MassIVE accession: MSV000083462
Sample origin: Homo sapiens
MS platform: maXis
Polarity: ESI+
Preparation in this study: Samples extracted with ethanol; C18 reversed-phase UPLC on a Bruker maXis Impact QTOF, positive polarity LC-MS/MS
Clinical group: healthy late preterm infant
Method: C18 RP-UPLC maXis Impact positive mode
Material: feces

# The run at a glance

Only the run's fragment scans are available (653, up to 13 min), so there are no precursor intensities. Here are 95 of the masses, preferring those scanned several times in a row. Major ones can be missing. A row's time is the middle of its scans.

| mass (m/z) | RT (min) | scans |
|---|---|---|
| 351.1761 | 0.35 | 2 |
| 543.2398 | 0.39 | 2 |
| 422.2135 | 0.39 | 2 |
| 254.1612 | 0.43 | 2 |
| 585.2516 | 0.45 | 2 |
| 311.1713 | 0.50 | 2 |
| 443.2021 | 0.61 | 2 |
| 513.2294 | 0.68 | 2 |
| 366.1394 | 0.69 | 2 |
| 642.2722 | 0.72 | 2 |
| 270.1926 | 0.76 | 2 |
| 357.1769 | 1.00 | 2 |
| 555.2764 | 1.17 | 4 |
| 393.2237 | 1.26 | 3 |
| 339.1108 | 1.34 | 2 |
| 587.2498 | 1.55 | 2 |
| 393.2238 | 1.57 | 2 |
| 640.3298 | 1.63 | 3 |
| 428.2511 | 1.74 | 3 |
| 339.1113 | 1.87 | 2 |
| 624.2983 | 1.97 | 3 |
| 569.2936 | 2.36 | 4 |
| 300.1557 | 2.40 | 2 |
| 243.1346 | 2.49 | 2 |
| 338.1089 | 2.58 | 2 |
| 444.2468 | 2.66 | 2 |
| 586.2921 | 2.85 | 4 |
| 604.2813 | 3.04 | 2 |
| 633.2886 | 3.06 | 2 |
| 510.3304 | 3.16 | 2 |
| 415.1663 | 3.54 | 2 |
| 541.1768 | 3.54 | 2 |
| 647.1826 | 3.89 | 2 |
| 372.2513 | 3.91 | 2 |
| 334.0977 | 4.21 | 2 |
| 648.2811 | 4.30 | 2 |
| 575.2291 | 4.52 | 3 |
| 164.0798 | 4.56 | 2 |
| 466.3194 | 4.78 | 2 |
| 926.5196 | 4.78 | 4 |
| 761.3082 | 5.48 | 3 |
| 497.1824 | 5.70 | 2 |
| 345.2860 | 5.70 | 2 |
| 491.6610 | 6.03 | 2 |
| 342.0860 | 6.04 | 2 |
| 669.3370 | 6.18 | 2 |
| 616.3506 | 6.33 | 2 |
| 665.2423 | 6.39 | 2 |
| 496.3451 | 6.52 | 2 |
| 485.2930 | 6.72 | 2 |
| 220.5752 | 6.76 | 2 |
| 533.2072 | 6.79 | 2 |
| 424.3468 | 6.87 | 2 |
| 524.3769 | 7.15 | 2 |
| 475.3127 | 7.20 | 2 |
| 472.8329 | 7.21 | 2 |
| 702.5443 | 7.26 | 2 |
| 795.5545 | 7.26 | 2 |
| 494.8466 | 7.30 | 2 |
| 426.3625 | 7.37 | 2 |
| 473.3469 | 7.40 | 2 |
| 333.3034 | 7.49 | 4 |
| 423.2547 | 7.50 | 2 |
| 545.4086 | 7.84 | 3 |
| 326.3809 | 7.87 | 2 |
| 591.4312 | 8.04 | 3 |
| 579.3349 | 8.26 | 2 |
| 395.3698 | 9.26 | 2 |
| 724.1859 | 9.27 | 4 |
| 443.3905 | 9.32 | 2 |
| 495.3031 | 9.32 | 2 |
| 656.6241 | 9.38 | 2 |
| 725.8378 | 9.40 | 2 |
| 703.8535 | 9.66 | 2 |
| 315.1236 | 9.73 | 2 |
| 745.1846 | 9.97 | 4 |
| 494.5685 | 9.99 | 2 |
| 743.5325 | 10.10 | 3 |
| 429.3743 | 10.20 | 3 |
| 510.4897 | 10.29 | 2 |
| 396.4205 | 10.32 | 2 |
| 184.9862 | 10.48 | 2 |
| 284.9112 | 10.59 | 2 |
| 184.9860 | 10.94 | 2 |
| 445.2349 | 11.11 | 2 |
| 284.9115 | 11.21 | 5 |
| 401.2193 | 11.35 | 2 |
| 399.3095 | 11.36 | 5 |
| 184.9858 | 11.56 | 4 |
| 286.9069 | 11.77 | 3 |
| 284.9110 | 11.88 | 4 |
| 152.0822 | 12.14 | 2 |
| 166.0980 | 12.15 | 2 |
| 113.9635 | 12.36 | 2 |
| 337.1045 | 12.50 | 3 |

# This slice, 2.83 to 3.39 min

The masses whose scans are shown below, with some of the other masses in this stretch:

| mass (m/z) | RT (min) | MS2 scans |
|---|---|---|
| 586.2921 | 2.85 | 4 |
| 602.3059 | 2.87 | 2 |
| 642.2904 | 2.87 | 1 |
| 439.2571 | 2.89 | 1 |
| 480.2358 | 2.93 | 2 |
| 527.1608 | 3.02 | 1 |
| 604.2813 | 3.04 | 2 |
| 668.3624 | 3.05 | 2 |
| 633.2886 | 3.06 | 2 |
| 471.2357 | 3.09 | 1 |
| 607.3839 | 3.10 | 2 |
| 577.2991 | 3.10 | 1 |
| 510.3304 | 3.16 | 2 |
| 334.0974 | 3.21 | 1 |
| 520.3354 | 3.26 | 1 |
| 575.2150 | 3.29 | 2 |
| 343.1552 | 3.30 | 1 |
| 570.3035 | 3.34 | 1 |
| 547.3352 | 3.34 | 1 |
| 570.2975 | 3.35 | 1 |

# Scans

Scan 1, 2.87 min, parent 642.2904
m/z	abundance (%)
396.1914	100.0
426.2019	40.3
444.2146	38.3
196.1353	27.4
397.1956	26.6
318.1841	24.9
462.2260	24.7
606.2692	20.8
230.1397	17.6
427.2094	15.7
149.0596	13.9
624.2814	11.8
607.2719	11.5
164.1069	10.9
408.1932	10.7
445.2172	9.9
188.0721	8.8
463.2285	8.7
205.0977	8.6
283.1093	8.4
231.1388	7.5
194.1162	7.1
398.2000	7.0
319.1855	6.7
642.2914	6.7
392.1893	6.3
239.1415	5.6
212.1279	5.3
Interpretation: Ion formula probably C29H44N3O13+.
Peaks:
m/z 149.0596 C9H9O2+
m/z 164.1069 C10H14NO+
m/z 188.0721 C11H10NO2+
m/z 196.1353 C11H18NO2+
m/z 205.0977 C11H13N2O2+
m/z 212.1279 C11H18NO3+
m/z 230.1397 C11H20NO4+
m/z 231.1388 C15H19O2+
m/z 318.1841 C17H24N3O3+
m/z 462.2260 C23H32N3O7+
m/z 606.2692 C29H40N3O11+ loss of 2 H2O
m/z 624.2814 C29H42N3O12+ loss of H2O
m/z 642.2914 C29H44N3O13+ (precursor)

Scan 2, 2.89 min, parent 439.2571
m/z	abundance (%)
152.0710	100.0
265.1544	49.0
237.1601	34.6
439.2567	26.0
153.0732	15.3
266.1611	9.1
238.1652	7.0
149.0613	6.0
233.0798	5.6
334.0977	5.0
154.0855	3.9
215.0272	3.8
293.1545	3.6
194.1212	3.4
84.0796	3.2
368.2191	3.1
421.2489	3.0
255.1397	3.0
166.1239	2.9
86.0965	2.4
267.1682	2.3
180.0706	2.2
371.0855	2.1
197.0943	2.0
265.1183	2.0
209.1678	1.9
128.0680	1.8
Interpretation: Tentative formulas, best first: C21H35N4O6+, score 0.12.

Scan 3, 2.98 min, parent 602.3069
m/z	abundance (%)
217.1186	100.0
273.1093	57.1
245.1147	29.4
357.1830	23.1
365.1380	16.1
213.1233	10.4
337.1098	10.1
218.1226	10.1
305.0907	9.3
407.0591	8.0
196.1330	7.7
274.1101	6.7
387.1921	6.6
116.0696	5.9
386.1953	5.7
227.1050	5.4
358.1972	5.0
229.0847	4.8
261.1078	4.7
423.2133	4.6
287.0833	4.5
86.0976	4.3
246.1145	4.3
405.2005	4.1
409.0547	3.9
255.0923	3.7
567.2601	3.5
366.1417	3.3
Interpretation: C26H44N5O11+; most likely C26H43N5O11 as [M+H]+. No structure assigned. This scan alone may not settle the call.
Peaks:
m/z 86.0976 C5H12N+
m/z 196.1330 C11H18NO2+
m/z 213.1233 C10H17N2O3+
m/z 217.1186 C9H17N2O4+
m/z 245.1147 C10H17N2O5+
m/z 246.1145 C14H16NO3+
m/z 273.1093 C11H17N2O6+
m/z 365.1380 C17H21N2O7+
m/z 386.1953 C17H28N3O7+
m/z 387.1921 C16H27N4O7+

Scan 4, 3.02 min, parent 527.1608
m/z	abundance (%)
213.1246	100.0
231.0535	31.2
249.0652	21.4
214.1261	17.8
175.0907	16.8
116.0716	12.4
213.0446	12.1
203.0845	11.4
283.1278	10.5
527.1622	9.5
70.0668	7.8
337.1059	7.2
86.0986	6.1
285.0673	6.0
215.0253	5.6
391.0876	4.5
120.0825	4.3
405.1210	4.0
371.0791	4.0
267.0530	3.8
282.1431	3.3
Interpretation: Fragments with one fitting formula: 116.0716 C5H10NO2+, 86.0986 C5H12N+, 70.0668 C4H8N+.

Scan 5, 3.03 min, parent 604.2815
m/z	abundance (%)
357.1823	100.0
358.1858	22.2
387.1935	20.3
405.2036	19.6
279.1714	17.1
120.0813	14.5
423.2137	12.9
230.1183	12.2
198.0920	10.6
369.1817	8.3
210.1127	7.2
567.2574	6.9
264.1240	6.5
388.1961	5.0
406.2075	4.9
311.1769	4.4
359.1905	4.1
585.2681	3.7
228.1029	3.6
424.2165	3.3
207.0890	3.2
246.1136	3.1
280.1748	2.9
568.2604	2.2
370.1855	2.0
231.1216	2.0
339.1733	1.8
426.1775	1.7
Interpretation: Tentative formulas, best first: C37H38N3O5+, score 0.16.

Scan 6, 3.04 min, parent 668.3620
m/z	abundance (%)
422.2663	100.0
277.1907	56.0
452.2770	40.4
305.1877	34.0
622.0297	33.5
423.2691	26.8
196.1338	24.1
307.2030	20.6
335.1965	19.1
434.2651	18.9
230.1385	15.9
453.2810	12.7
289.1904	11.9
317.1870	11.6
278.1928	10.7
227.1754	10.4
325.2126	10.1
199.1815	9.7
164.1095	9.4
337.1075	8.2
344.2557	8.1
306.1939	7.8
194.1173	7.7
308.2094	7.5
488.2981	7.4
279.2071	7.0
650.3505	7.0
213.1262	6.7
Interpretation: Not annotated.

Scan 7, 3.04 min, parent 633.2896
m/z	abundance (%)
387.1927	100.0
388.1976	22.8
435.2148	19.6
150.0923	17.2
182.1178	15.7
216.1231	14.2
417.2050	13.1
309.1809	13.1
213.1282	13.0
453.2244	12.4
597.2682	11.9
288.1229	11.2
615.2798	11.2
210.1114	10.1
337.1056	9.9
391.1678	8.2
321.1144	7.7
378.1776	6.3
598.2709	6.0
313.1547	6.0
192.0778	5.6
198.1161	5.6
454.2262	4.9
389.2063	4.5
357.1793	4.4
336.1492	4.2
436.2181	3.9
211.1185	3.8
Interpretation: Mass differences fit H2O to 615.2798, 2 H2O to 597.2682, C6H12O6 to 453.2244, C12H20O10 to 309.1809. Tentative formulas, best first: C28H45N2O14+, score 0.21.

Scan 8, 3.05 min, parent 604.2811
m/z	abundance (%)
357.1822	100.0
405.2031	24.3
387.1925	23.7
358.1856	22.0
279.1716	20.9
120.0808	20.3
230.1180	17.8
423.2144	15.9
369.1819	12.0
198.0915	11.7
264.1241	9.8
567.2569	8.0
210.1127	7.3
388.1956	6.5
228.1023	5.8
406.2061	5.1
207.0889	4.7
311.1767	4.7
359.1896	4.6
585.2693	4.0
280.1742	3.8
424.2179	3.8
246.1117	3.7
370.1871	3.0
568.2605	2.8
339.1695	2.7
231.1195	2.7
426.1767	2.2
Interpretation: Tentative formulas, best first: C37H38N3O5+, score 0.16.

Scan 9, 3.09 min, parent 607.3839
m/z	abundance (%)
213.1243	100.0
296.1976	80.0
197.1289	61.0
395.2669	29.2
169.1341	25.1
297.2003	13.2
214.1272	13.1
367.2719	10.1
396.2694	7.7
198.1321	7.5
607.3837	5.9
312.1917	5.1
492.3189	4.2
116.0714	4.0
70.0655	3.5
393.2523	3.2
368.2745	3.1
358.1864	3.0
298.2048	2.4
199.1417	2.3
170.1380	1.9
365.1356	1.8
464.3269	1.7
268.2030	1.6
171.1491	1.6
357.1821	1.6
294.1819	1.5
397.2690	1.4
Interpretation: [M+H]+ of C30H50N6O7; a weak lead is CC(C)C(NC(=O)C1CCCN1)C(=O)NC(C(=O)NC(C(=O)N1CCCC1C(=O)N1CCCC1C(=O)O)C(C)C)C(C)C or something close to it. Class: Polypeptides.
Peaks:
m/z 169.1341 C9H17N2O+
m/z 197.1289 C10H17N2O2+
m/z 213.1243 C10H17N2O3+
m/z 296.1976 C15H26N3O3+
m/z 492.3189 C25H42N5O5+
m/z 607.3837 C30H51N6O7+ (precursor)

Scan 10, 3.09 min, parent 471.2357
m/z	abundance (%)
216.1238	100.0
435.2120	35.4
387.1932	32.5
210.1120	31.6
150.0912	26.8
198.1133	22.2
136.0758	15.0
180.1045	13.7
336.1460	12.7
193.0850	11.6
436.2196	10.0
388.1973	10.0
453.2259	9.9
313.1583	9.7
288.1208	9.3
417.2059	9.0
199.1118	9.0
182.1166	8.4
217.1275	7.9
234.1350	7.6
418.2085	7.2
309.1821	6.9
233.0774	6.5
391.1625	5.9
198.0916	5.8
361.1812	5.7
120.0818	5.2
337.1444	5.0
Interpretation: Mass differences fit 2 H2O to 435.2120. Tentative formulas, best first: C22H35N2O9+, score 0.25.

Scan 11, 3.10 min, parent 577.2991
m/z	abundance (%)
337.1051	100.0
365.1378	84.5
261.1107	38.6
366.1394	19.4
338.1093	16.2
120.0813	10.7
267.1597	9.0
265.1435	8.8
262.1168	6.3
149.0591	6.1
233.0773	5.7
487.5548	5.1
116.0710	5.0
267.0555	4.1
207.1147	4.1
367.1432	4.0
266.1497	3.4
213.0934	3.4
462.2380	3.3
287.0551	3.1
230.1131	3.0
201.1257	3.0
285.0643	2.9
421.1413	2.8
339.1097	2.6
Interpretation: C27H41N6O8+; most likely C27H40N6O8 as [M+H]+. No structure assigned. This scan alone may not settle the call.
Peaks:
m/z 116.0710 C5H10NO2+
m/z 120.0813 C8H10N+
m/z 207.1147 C11H15N2O2+
m/z 337.1051 C15H17N2O7+
m/z 365.1378 C17H21N2O7+

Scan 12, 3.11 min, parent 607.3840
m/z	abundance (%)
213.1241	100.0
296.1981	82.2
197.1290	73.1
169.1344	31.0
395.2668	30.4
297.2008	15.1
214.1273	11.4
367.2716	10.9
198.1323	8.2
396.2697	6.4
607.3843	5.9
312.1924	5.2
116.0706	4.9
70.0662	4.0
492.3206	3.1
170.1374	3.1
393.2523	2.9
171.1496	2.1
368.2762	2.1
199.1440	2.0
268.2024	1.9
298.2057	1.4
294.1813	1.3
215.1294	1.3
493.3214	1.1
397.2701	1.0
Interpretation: [M+H]+ of C30H50N6O7; a weak lead is CC(C)C(NC(=O)C1CCCN1)C(=O)NC(C(=O)NC(C(=O)N1CCCC1C(=O)N1CCCC1C(=O)O)C(C)C)C(C)C or something close to it. Class: Polypeptides.
Peaks:
m/z 70.0662 C4H8N+
m/z 116.0706 C5H10NO2+
m/z 169.1344 C9H17N2O+
m/z 197.1290 C10H17N2O2+
m/z 213.1241 C10H17N2O3+
m/z 296.1981 C15H26N3O3+
m/z 607.3843 C30H51N6O7+ (precursor)

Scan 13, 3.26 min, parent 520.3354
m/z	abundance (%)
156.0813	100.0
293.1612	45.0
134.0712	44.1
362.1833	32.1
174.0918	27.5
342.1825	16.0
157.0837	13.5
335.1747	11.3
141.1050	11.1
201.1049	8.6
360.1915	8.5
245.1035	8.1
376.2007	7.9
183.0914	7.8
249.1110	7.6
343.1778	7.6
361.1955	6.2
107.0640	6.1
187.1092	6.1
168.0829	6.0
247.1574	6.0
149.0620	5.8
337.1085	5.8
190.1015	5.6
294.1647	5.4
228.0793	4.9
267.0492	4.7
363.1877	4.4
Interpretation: Ion formula probably C22H50NO12+. This scan alone may not settle the call.
Peaks:
m/z 149.0620 C9H9O2+
m/z 156.0813 C11H10N+
m/z 168.0829 C12H10N+
m/z 174.0918 C11H12NO+
m/z 245.1035 C11H17O6+
m/z 249.1110 C14H17O4+
m/z 360.1915 C13H30NO10+

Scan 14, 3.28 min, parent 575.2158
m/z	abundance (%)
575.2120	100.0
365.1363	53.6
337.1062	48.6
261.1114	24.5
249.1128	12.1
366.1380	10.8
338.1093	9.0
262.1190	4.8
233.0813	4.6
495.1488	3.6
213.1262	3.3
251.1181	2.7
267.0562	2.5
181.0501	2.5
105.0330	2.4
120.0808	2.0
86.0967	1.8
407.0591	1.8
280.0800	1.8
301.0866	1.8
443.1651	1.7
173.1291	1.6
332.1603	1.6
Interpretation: [M+Na]+ of C27H36O12; probably Lyoniside, COc1cc(C2c3c(cc(OC)c(O)c3OC)CC(CO)C2COC2OCC(O)C(O)C2O)cc(OC)c1O or a near isomer. This scan alone may not settle the call.
Peaks:
m/z 181.0501 C9H9O4+
m/z 337.1062 C18H18NaO5+
m/z 365.1363 C20H22NaO5+
m/z 575.2120 C27H36NaO12+ (precursor)
Possible structures for C27H36O12 [M+Na]+ (probability):
Lyoniside, COc1cc(C2c3c(cc(OC)c(O)c3OC)CC(CO)C2COC2OCC(O)C(O)C2O)cc(OC)c1O, p=0.21
COc1cc(C2c3c(cc(OC)c(OC4OCC(O)C(O)C4O)c3OC)CC(CO)C2CO)cc(OC)c1O, p=0.04
something else, p=0.75

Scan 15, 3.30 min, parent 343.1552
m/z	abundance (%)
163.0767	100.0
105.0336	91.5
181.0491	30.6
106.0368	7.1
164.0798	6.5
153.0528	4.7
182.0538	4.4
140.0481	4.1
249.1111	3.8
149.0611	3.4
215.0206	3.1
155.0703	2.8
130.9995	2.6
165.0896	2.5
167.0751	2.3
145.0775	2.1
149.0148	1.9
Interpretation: Tentatively Di(propylene glycol) dibenzoate, CC(COCC(C)OC(=O)c1ccccc1)OC(=O)c1ccccc1 (C20H22O5, [M+H]+). Class: Benzene and substituted derivatives.
Peaks:
m/z 105.0336 C7H5O+
m/z 163.0767 C10H11O2+
m/z 181.0491 C9H9O4+
Possible structures for C20H22O5 [M+H]+ (probability):
Di(propylene glycol) dibenzoate, CC(COCC(C)OC(=O)c1ccccc1)OC(=O)c1ccccc1, p=0.59
2-(2-benzoyloxypropoxy)propyl benzoate, CC(COC(=O)c1ccccc1)OCC(C)OC(=O)c1ccccc1, p=0.11
3-(3-benzoyloxypropoxy)propyl benzoate, O=C(OCCCOCCCOC(=O)c1ccccc1)c1ccccc1, p=0.10
2-(1-benzoyloxypropan-2-yloxy)propyl benzoate, CC(COC(=O)c1ccccc1)OC(C)COC(=O)c1ccccc1, p=0.09
something else, p=0.11

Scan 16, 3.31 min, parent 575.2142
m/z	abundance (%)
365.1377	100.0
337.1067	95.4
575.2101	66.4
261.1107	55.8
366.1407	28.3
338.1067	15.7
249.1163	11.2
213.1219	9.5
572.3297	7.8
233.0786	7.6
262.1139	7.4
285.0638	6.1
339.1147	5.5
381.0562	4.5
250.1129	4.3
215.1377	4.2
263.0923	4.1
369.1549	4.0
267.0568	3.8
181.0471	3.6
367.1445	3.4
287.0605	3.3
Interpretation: [M+Na]+ of C27H36O12; probably Lyoniside, COc1cc(C2c3c(cc(OC)c(O)c3OC)CC(CO)C2COC2OCC(O)C(O)C2O)cc(OC)c1O or a near isomer. This scan alone may not settle the call.
Peaks:
m/z 233.0786 C11H14NaO4+
m/z 285.0638 C12H13O8+
m/z 337.1067 C18H18NaO5+
m/z 365.1377 C20H22NaO5+
m/z 575.2101 C27H36NaO12+ (precursor)
Possible structures for C27H36O12 [M+Na]+ (probability):
Lyoniside, COc1cc(C2c3c(cc(OC)c(O)c3OC)CC(CO)C2COC2OCC(O)C(O)C2O)cc(OC)c1O, p=0.23
COc1cc(C2c3c(cc(OC)c(OC4OCC(O)C(O)C4O)c3OC)CC(CO)C2CO)cc(OC)c1O, p=0.04
something else, p=0.73

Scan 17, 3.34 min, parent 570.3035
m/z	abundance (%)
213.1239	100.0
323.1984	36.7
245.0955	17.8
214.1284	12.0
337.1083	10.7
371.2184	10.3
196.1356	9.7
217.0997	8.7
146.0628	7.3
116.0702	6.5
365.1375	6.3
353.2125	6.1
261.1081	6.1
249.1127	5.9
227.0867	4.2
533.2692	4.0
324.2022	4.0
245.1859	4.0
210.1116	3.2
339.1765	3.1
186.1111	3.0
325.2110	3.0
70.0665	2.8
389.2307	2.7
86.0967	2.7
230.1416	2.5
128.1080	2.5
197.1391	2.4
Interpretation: C26H44N5O7S+; most likely C26H43N5O7S as [M+H]+. No structure assigned. This scan alone may not settle the call.
Peaks:
m/z 116.0702 C5H10NO2+
m/z 146.0628 C6H12NOS+
m/z 196.1356 C11H18NO2+
m/z 213.1239 C10H17N2O3+

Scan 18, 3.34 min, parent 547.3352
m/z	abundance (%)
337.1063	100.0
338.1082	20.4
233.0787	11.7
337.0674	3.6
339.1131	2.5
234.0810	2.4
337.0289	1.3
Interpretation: Ion formula probably C24H51O13+. This scan alone may not settle the call. Much of the strong signal is not assigned to this ion.

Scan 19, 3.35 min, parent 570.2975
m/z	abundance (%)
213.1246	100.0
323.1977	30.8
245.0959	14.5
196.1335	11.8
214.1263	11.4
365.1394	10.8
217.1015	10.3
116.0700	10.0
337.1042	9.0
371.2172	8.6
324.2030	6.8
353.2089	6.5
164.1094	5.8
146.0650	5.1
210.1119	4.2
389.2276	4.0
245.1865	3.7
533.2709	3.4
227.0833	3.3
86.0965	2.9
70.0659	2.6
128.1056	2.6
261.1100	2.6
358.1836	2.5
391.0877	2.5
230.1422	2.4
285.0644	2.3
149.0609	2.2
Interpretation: C26H44N5O7S+; most likely C26H43N5O7S as [M+H]+. No structure assigned.
Peaks:
m/z 116.0700 C5H10NO2+
m/z 146.0650 C6H12NOS+
m/z 196.1335 C11H18NO2+
m/z 210.1119 C11H16NO3+
m/z 213.1246 C10H17N2O3+

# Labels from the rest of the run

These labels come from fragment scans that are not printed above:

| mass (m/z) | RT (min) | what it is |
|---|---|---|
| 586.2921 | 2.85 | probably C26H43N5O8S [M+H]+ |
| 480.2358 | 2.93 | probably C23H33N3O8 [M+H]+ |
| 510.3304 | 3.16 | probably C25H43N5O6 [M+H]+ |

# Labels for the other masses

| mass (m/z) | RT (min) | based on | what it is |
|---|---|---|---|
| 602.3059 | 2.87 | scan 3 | probably C26H43N5O11 [M+H]+ |
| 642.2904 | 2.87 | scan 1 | tentatively C29H44N3O13+ |
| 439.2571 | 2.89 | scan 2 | unknown |
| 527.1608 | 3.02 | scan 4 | unknown |
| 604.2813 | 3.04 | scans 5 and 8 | unknown |
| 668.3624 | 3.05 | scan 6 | unknown |
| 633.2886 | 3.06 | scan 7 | unknown |
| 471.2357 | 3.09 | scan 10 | unknown |
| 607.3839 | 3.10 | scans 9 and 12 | tentatively CC(C)C(NC(=O)C1CCCN1)C(=O)NC(C(=O)NC(C(=O)N1CCCC1C(=O)N1CCCC1C(=O)O)C(C)C)C(C)C or an isomer, C30H50N6O7 [M+H]+ |
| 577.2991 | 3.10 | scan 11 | probably C27H40N6O8 [M+H]+ |
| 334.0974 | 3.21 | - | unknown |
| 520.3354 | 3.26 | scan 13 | tentatively C22H50NO12+ |
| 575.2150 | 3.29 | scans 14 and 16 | likely Lyoniside or an isomer, C27H36O12 [M+Na]+ |
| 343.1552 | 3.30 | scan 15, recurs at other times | tentatively Di(propylene glycol) dibenzoate, C20H22O5 [M+H]+, usually a lab contaminant (perhaps background, or a peak's tail) |
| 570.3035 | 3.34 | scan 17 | probably C26H43N5O7S [M+H]+ |
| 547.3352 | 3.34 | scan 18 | tentatively C24H51O13+ (the spectrum may be mixed) |
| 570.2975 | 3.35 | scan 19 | probably C26H43N5O7S [M+H]+ |